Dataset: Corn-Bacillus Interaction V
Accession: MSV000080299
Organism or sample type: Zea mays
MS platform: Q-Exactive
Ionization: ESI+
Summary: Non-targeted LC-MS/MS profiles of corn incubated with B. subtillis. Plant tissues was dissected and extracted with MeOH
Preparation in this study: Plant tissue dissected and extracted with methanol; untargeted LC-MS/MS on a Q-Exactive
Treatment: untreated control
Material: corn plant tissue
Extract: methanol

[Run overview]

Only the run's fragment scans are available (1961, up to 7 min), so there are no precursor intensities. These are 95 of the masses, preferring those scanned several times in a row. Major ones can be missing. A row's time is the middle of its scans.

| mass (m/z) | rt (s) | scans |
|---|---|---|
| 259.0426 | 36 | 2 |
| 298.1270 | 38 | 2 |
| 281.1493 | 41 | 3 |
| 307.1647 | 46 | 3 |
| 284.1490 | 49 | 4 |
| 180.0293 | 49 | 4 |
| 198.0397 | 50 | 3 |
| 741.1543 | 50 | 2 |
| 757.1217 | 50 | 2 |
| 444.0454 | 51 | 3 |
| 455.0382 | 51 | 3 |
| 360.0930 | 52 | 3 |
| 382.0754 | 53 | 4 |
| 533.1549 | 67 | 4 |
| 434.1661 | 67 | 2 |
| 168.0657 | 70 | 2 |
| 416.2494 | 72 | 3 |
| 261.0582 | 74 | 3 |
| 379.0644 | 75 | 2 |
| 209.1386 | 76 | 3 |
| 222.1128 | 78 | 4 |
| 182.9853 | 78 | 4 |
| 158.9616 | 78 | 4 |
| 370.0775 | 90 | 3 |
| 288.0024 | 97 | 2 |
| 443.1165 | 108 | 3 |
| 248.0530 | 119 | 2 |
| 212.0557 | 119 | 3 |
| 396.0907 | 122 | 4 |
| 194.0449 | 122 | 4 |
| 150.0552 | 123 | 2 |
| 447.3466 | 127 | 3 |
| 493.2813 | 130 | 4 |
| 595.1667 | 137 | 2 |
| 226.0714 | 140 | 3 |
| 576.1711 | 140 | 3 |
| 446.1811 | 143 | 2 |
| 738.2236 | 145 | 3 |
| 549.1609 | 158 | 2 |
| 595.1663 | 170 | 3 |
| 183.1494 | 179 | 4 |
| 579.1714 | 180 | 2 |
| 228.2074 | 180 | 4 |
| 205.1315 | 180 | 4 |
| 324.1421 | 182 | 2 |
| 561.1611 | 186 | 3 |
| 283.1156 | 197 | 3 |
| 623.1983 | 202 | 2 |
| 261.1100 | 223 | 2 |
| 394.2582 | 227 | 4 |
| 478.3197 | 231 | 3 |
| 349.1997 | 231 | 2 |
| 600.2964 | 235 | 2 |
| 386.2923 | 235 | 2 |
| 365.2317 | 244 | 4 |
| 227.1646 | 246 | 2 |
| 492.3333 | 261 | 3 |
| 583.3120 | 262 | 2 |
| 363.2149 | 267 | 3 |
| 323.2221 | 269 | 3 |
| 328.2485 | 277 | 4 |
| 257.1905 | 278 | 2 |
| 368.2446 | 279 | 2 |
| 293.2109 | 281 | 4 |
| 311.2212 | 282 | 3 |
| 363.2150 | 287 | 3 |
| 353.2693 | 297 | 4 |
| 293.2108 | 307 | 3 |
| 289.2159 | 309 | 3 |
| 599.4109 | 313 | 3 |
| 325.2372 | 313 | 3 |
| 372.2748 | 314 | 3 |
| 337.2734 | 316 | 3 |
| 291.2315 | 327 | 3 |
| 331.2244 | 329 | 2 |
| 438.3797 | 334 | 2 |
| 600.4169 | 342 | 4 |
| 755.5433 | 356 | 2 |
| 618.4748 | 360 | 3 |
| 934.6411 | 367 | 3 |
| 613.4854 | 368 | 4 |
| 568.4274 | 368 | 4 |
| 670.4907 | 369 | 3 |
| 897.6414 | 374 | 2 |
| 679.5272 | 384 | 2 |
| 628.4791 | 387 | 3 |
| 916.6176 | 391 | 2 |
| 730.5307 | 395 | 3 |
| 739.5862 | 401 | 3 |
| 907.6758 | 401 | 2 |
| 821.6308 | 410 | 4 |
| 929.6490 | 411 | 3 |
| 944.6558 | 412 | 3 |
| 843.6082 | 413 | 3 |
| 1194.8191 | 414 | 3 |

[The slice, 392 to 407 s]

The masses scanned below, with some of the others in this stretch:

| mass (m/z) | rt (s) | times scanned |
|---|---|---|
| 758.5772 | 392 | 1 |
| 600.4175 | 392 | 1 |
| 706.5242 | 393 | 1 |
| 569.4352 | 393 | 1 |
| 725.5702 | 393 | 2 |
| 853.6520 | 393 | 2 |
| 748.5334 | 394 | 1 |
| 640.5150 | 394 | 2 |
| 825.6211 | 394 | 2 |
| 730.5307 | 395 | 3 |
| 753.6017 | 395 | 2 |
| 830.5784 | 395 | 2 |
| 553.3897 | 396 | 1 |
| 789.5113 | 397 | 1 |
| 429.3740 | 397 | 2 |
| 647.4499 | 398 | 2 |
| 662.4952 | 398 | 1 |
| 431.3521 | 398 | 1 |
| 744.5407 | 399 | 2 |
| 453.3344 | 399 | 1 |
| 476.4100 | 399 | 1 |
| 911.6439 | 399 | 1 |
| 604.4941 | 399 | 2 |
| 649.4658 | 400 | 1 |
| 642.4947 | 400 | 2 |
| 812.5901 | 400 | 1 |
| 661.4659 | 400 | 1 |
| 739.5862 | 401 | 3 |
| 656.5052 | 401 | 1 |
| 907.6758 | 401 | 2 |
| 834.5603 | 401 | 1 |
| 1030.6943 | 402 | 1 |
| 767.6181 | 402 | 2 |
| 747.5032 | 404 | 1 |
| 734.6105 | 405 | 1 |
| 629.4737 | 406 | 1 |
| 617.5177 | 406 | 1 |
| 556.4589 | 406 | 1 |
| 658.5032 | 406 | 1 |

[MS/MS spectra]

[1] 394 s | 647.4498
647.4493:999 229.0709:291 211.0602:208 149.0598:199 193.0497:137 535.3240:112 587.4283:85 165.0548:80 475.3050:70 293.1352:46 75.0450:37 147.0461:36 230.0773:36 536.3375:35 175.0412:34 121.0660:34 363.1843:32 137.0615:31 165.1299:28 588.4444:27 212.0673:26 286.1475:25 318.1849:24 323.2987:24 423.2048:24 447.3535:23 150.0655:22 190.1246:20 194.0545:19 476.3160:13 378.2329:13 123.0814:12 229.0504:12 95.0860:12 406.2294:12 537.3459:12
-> Ion C36H64NaO8+, likely [M+Na]+ of C36H64O8; structure open. Confidence 0.71.
Peak assignments: m/z 75.0450 C3H7O2+; m/z 95.0860 C7H11+; m/z 123.0814 C8H11O+; m/z 149.0598 C9H9O2+; m/z 165.0548 C9H9O3+; m/z 193.0497 C10H9O4+; m/z 211.0602 C10H11O5+; m/z 229.0504 C13H9O4+; m/z 229.0709 C10H13O6+; m/z 293.1352 C14H22NaO5+; m/z 475.3050 C26H44NaO6+; m/z 535.3240 C28H48NaO8+; m/z 587.4283 C34H60NaO6+ (loss of C2H4O2); m/z 647.4493 precursor

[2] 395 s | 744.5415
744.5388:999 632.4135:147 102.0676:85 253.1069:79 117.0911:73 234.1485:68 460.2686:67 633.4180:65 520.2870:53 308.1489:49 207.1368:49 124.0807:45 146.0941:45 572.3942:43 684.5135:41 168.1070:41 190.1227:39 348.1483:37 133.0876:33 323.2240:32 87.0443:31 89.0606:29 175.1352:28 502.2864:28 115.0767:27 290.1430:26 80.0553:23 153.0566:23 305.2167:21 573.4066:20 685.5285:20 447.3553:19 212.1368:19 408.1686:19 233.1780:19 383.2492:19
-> Small ions: 89.0606 C4H9O2+, 87.0443 C4H7O2+. Commonly read as 89.0606 (polyethylene glycol unit), though other structures fit.

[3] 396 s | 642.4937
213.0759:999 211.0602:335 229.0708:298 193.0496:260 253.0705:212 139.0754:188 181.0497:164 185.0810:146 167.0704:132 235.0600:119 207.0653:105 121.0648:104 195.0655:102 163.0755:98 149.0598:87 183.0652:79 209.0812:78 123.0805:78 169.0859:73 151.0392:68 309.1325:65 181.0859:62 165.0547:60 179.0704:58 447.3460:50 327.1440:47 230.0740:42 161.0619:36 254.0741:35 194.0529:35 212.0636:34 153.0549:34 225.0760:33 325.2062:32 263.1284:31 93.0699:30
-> Appears at about the same time as scan 1, and together they fit one molecule, C36H64O8, as [M+Na]+ there and [M+NH4]+ here. The ion is then C36H68NO8+.
Peak assignments: m/z 121.0648 C8H9O+; m/z 123.0805 C8H11O+; m/z 139.0754 C8H11O2+; m/z 149.0598 C9H9O2+; m/z 151.0392 C8H7O3+; m/z 163.0755 C10H11O2+; m/z 165.0547 C9H9O3+; m/z 167.0704 C9H11O3+; m/z 169.0859 C9H13O3+; m/z 179.0704 C10H11O3+; m/z 181.0497 C9H9O4+; m/z 181.0859 C10H13O3+; m/z 183.0652 C9H11O4+; m/z 185.0810 C9H13O4+; m/z 193.0496 C10H9O4+; m/z 195.0655 C10H11O4+; m/z 207.0653 C11H11O4+; m/z 209.0812 C11H13O4+; m/z 211.0602 C10H11O5+; m/z 213.0759 C10H13O5+; m/z 229.0708 C10H13O6+; m/z 235.0600 C12H11O5+; m/z 253.0705 C12H13O6+; m/z 309.1325 C16H21O6+; m/z 327.1440 C16H23O7+

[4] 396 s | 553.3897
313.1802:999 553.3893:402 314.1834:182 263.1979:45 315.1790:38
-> Ion C30H58NaO5S+, likely [M+Na]+ of C30H58O5S; structure open. Confidence 0.71.
Candidates for C30H58O5S [M+Na]+, with the chance of each: Didodecyl 3,3'-sulphinylbispropionate, CCCCCCCCCCCCOC(=O)CC[S+]([O-])CCC(=O)OCCCCCCCCCCCC 37%; other 63%
Peak assignments: m/z 263.1979 C15H28NaO2+; m/z 313.1802 C15H30NaO3S+; m/z 553.3893 precursor

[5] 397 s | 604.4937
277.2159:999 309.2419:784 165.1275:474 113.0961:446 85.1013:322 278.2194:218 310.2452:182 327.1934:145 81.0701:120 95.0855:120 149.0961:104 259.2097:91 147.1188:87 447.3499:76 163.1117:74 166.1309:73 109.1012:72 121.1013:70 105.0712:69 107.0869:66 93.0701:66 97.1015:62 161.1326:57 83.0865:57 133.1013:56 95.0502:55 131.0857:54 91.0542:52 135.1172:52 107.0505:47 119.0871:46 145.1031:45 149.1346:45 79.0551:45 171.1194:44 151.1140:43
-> Ion C37H66NO5+, likely [M+NH4]+ of C37H62O5; structure open. Confidence 0.78.
Peak assignments: m/z 79.0551 C6H7+; m/z 81.0701 C6H9+; m/z 83.0865 C6H11+; m/z 85.1013 C6H13+; m/z 91.0542 C7H7+; m/z 93.0701 C7H9+; m/z 95.0502 C6H7O+; m/z 95.0855 C7H11+; m/z 97.1015 C7H13+; m/z 109.1012 C8H13+; m/z 113.0961 C7H13O+; m/z 121.1013 C9H13+; m/z 131.0857 C10H11+; m/z 133.1013 C10H13+; m/z 135.1172 C10H15+; m/z 149.0961 C10H13O+; m/z 161.1326 C12H17+; m/z 163.1117 C11H15O+; m/z 165.1275 C11H17O+; m/z 277.2159 C18H29O2+; m/z 309.2419 C19H33O3+; m/z 447.3499 C28H47O4+

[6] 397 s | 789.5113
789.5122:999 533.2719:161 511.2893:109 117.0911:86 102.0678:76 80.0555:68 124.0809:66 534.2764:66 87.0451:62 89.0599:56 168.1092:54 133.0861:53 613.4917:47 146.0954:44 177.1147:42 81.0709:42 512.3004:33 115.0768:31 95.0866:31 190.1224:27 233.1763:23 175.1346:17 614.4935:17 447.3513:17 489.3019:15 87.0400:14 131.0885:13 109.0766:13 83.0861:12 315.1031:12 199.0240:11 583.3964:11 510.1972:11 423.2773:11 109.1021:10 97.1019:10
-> Small ions: 109.1021 C8H13+, 109.0766 C6H9N2+, 97.1019 C7H13+, 95.0866 C7H11+, 89.0599 C4H9O2+, 87.0451 C4H7O2+, 83.0861 C6H11+, 81.0709 C6H9+. Commonly read as 89.0599 (polyethylene glycol unit), though other structures fit.

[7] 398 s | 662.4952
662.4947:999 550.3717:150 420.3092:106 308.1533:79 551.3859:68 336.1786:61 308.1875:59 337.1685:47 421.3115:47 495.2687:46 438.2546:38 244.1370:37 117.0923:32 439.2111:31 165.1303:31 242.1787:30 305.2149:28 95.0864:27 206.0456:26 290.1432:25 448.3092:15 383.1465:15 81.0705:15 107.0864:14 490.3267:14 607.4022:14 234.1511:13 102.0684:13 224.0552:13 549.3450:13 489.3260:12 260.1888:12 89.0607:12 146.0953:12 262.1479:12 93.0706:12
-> Small ions: 107.0864 C8H11+, 95.0864 C7H11+, 93.0706 C7H9+, 89.0607 C4H9O2+, 81.0705 C6H9+.

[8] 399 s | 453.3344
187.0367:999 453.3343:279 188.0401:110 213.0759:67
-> Ion C28H46NaO3+, likely [M+Na]+ of C28H46O3; structure open. Another ion of the same compound would help confirm this. Confidence 0.71.
Peak assignments: m/z 187.0367 C9H8NaO3+; m/z 453.3343 precursor

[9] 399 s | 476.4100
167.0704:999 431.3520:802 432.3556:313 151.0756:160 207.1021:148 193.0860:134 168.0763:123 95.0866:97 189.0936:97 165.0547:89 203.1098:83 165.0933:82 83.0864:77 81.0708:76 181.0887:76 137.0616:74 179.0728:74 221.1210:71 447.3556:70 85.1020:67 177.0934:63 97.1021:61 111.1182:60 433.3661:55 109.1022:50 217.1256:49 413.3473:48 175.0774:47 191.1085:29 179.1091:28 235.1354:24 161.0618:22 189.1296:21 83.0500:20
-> Best ion formula, uncertain: C30H54NO3+. The call may need more than this one scan. Confidence 0.53.
Peak assignments: m/z 81.0708 C6H9+; m/z 83.0864 C6H11+; m/z 85.1020 C6H13+; m/z 95.0866 C7H11+; m/z 97.1021 C7H13+; m/z 109.1022 C8H13+; m/z 151.0756 C9H11O2+; m/z 165.0547 C9H9O3+; m/z 167.0704 C9H11O3+; m/z 193.0860 C11H13O3+; m/z 207.1021 C12H15O3+; m/z 431.3520 C28H47O3+ (loss of C2H7N); m/z 433.3661 C28H49O3+ (loss of C2H5N)

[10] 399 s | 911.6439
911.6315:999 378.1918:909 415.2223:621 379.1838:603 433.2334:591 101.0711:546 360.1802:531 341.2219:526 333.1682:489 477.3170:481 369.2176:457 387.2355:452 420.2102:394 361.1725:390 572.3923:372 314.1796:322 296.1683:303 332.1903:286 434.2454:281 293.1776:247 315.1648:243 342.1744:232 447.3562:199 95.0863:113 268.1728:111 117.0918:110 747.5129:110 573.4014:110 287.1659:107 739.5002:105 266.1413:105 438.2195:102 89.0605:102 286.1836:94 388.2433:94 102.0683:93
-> Small ions: 117.0918 C6H13O2+, 101.0711 C4H9N2O+, 95.0863 C7H11+, 89.0605 C4H9O2+.

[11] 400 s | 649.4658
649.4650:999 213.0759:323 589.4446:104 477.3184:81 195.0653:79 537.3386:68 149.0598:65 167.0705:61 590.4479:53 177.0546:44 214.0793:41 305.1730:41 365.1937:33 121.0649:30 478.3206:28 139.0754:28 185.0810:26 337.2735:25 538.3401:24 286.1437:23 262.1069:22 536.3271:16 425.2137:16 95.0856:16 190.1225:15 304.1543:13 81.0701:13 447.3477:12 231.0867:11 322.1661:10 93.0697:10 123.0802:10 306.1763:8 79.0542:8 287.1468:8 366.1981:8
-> Ion C36H66NaO8+, likely [M+Na]+ of C36H66O8; structure open. A better scan would help confirm this. Confidence 0.83.
Peak assignments: m/z 81.0701 C6H9+; m/z 95.0856 C7H11+; m/z 121.0649 C8H9O+; m/z 139.0754 C8H11O2+; m/z 149.0598 C9H9O2+; m/z 167.0705 C9H11O3+; m/z 177.0546 C10H9O3+; m/z 185.0810 C9H13O4+; m/z 195.0653 C10H11O4+; m/z 213.0759 C10H13O5+; m/z 365.1937 C18H30NaO6+; m/z 425.2137 C20H34NaO8+; m/z 477.3184 C26H46NaO6+; m/z 537.3386 C28H50NaO8+; m/z 589.4446 C34H62NaO6+ (loss of C2H4O2); m/z 649.4650 precursor

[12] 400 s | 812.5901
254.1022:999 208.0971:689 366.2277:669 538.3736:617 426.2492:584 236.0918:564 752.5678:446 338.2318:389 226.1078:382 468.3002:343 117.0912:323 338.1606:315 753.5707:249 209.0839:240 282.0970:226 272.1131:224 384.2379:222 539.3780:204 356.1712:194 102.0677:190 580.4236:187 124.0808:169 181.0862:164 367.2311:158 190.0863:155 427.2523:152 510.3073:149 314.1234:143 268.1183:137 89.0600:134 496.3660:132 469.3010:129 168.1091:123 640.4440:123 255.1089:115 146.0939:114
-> Losses from the precursor: C2H4O2 to 752.5678. Small ions: 89.0600 C4H9O2+.

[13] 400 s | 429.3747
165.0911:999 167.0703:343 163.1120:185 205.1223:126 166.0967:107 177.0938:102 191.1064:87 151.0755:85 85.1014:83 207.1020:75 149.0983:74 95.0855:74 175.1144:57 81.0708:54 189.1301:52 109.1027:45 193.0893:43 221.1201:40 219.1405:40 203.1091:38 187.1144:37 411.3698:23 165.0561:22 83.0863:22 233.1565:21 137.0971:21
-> The ion is C29H49O2+. A better scan would help confirm this. Confidence 0.96.
Candidates for C29H48O2 [M+H]+, with the chance of each: Cc1c(C)c2c(c(C)c1O)CCC(C)(C=CCC(C)CCCC(C)CCCC(C)C)O2 23%; other 77%
Peak assignments: m/z 81.0708 C6H9+; m/z 85.1014 C6H13+; m/z 95.0855 C7H11+; m/z 151.0755 C9H11O2+; m/z 163.1120 C11H15O+; m/z 165.0911 C10H13O2+; m/z 191.1064 C12H15O2+; m/z 205.1223 C13H17O2+

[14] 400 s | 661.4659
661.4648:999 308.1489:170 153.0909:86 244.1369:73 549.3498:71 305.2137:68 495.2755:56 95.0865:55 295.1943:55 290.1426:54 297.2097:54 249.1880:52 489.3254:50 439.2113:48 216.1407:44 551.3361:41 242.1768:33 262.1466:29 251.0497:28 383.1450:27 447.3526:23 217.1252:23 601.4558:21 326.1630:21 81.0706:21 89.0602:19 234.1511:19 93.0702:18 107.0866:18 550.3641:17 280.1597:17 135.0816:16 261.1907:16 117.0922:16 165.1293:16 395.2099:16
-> Best ion formula, uncertain: C37H66NaO8+. The call may need more than this one scan.

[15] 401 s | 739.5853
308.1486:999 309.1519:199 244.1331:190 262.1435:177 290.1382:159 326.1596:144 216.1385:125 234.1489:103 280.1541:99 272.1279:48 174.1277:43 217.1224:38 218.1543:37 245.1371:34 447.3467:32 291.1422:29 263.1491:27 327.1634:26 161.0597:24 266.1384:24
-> Tentative formulas, best first: C42H79N2O8+ 0.12.

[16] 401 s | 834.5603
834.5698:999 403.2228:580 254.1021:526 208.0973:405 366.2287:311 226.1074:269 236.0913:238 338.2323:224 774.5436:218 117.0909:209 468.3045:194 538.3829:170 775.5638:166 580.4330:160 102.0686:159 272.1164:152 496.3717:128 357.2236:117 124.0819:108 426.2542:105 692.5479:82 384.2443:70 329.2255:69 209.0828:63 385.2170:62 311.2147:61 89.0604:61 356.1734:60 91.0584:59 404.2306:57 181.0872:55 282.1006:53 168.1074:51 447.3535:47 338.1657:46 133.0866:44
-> Small ions: 133.0866 C6H13O3+, 89.0604 C4H9O2+.

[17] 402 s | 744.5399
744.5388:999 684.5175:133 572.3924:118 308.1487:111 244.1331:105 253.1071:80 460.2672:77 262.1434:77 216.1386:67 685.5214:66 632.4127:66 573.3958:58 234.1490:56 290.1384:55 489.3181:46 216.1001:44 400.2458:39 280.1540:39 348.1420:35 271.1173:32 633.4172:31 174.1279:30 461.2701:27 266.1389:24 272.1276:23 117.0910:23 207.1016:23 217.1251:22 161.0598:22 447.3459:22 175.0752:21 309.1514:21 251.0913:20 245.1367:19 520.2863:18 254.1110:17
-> Losses from the precursor: C2H4O2 to 684.5175. Small ions: 174.1279 C12H16N+.

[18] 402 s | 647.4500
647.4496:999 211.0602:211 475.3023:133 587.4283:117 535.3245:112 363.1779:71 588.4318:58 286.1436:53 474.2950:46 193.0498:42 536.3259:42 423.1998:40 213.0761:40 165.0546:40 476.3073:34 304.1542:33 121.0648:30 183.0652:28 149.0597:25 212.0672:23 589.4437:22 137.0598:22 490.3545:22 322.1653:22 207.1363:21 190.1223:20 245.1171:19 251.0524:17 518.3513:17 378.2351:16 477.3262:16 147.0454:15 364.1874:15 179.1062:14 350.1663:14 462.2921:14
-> Ion C36H64NaO8+, likely [M+Na]+ of C36H64O8; structure open. Confidence 0.80.
Peak assignments: m/z 121.0648 C8H9O+; m/z 137.0598 C8H9O2+; m/z 149.0597 C9H9O2+; m/z 165.0546 C9H9O3+; m/z 179.1062 C11H15O2+; m/z 183.0652 C9H11O4+; m/z 193.0498 C10H9O4+; m/z 207.1363 C11H20NaO2+; m/z 211.0602 C10H11O5+; m/z 212.0672 C10H12O5+•; m/z 213.0761 C10H13O5+; m/z 245.1171 C15H17O3+; m/z 251.0524 C10H12NaO6+; m/z 363.1779 C18H28NaO6+; m/z 423.1998 C20H32NaO8+; m/z 474.2950 C26H43NaO6+•; m/z 475.3023 C26H44NaO6+; m/z 535.3245 C28H48NaO8+; m/z 587.4283 C34H60NaO6+ (loss of C2H4O2); m/z 647.4496 precursor

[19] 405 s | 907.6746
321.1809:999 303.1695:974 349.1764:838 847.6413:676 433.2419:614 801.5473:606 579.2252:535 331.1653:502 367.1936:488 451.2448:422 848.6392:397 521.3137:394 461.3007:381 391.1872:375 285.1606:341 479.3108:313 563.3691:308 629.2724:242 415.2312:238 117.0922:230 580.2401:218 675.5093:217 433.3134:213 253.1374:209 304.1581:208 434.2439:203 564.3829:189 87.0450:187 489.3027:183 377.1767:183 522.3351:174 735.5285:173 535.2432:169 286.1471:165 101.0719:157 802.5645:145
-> Small ions: 101.0719 C4H9N2O+, 87.0450 C4H7O2+.

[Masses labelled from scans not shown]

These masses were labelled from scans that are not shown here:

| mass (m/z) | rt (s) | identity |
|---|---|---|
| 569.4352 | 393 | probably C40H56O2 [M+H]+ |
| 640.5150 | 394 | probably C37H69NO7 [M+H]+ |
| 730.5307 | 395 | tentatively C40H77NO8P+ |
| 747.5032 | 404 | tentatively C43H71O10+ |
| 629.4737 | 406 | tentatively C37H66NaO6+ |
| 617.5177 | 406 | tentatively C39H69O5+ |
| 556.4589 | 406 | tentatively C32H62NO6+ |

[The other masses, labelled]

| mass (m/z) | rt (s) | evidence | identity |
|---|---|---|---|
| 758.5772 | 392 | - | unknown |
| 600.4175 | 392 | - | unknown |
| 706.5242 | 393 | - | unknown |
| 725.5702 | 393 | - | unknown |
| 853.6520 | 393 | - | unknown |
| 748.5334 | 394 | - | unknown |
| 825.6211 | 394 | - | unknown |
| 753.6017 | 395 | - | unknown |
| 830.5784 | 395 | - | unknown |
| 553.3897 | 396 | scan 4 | probably C30H58O5S [M+Na]+ |
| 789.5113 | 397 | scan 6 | unknown |
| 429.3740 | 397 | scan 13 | probably C29H49O2+ |
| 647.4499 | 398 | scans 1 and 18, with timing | probably [M+Na]+ of the molecule that gives 642.4947 (C36H64O8) |
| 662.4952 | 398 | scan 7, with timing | probably [M+Na]+ of the molecule that gives 640.5150 (C37H69NO7) |
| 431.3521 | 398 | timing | probably [M+H]+ of the molecule that gives 453.3344 (C28H46O3) |
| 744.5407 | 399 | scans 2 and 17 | unknown |
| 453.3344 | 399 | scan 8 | probably C28H46O3 [M+Na]+ |
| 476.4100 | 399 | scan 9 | tentatively C30H54NO3+ |
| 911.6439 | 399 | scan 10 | unknown |
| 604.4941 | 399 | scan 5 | probably C37H62O5 [M+NH4]+ |
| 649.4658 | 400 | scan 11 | probably C36H66O8 [M+Na]+ |
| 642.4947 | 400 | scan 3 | probably C36H64O8 [M+NH4]+ |
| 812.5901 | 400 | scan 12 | unknown |
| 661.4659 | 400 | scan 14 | tentatively C37H66NaO8+ |
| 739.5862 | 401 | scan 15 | unknown |
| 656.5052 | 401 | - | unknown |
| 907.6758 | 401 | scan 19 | unknown |
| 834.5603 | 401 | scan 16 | unknown |
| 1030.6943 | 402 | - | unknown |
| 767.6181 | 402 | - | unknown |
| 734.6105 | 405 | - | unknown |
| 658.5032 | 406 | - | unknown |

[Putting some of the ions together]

- At 394 s, 2 masses probably come from one molecule, C37H69NO7: 640.5150 [M+H]+ and 662.4952 [M+Na]+.
- At 399 s, 2 masses probably come from one molecule, C28H46O3: 453.3344 [M+Na]+ and 431.3521 [M+H]+.
- At 400 s, 2 masses probably come from one molecule, C36H64O8: 642.4947 [M+NH4]+ and 647.4499 [M+Na]+.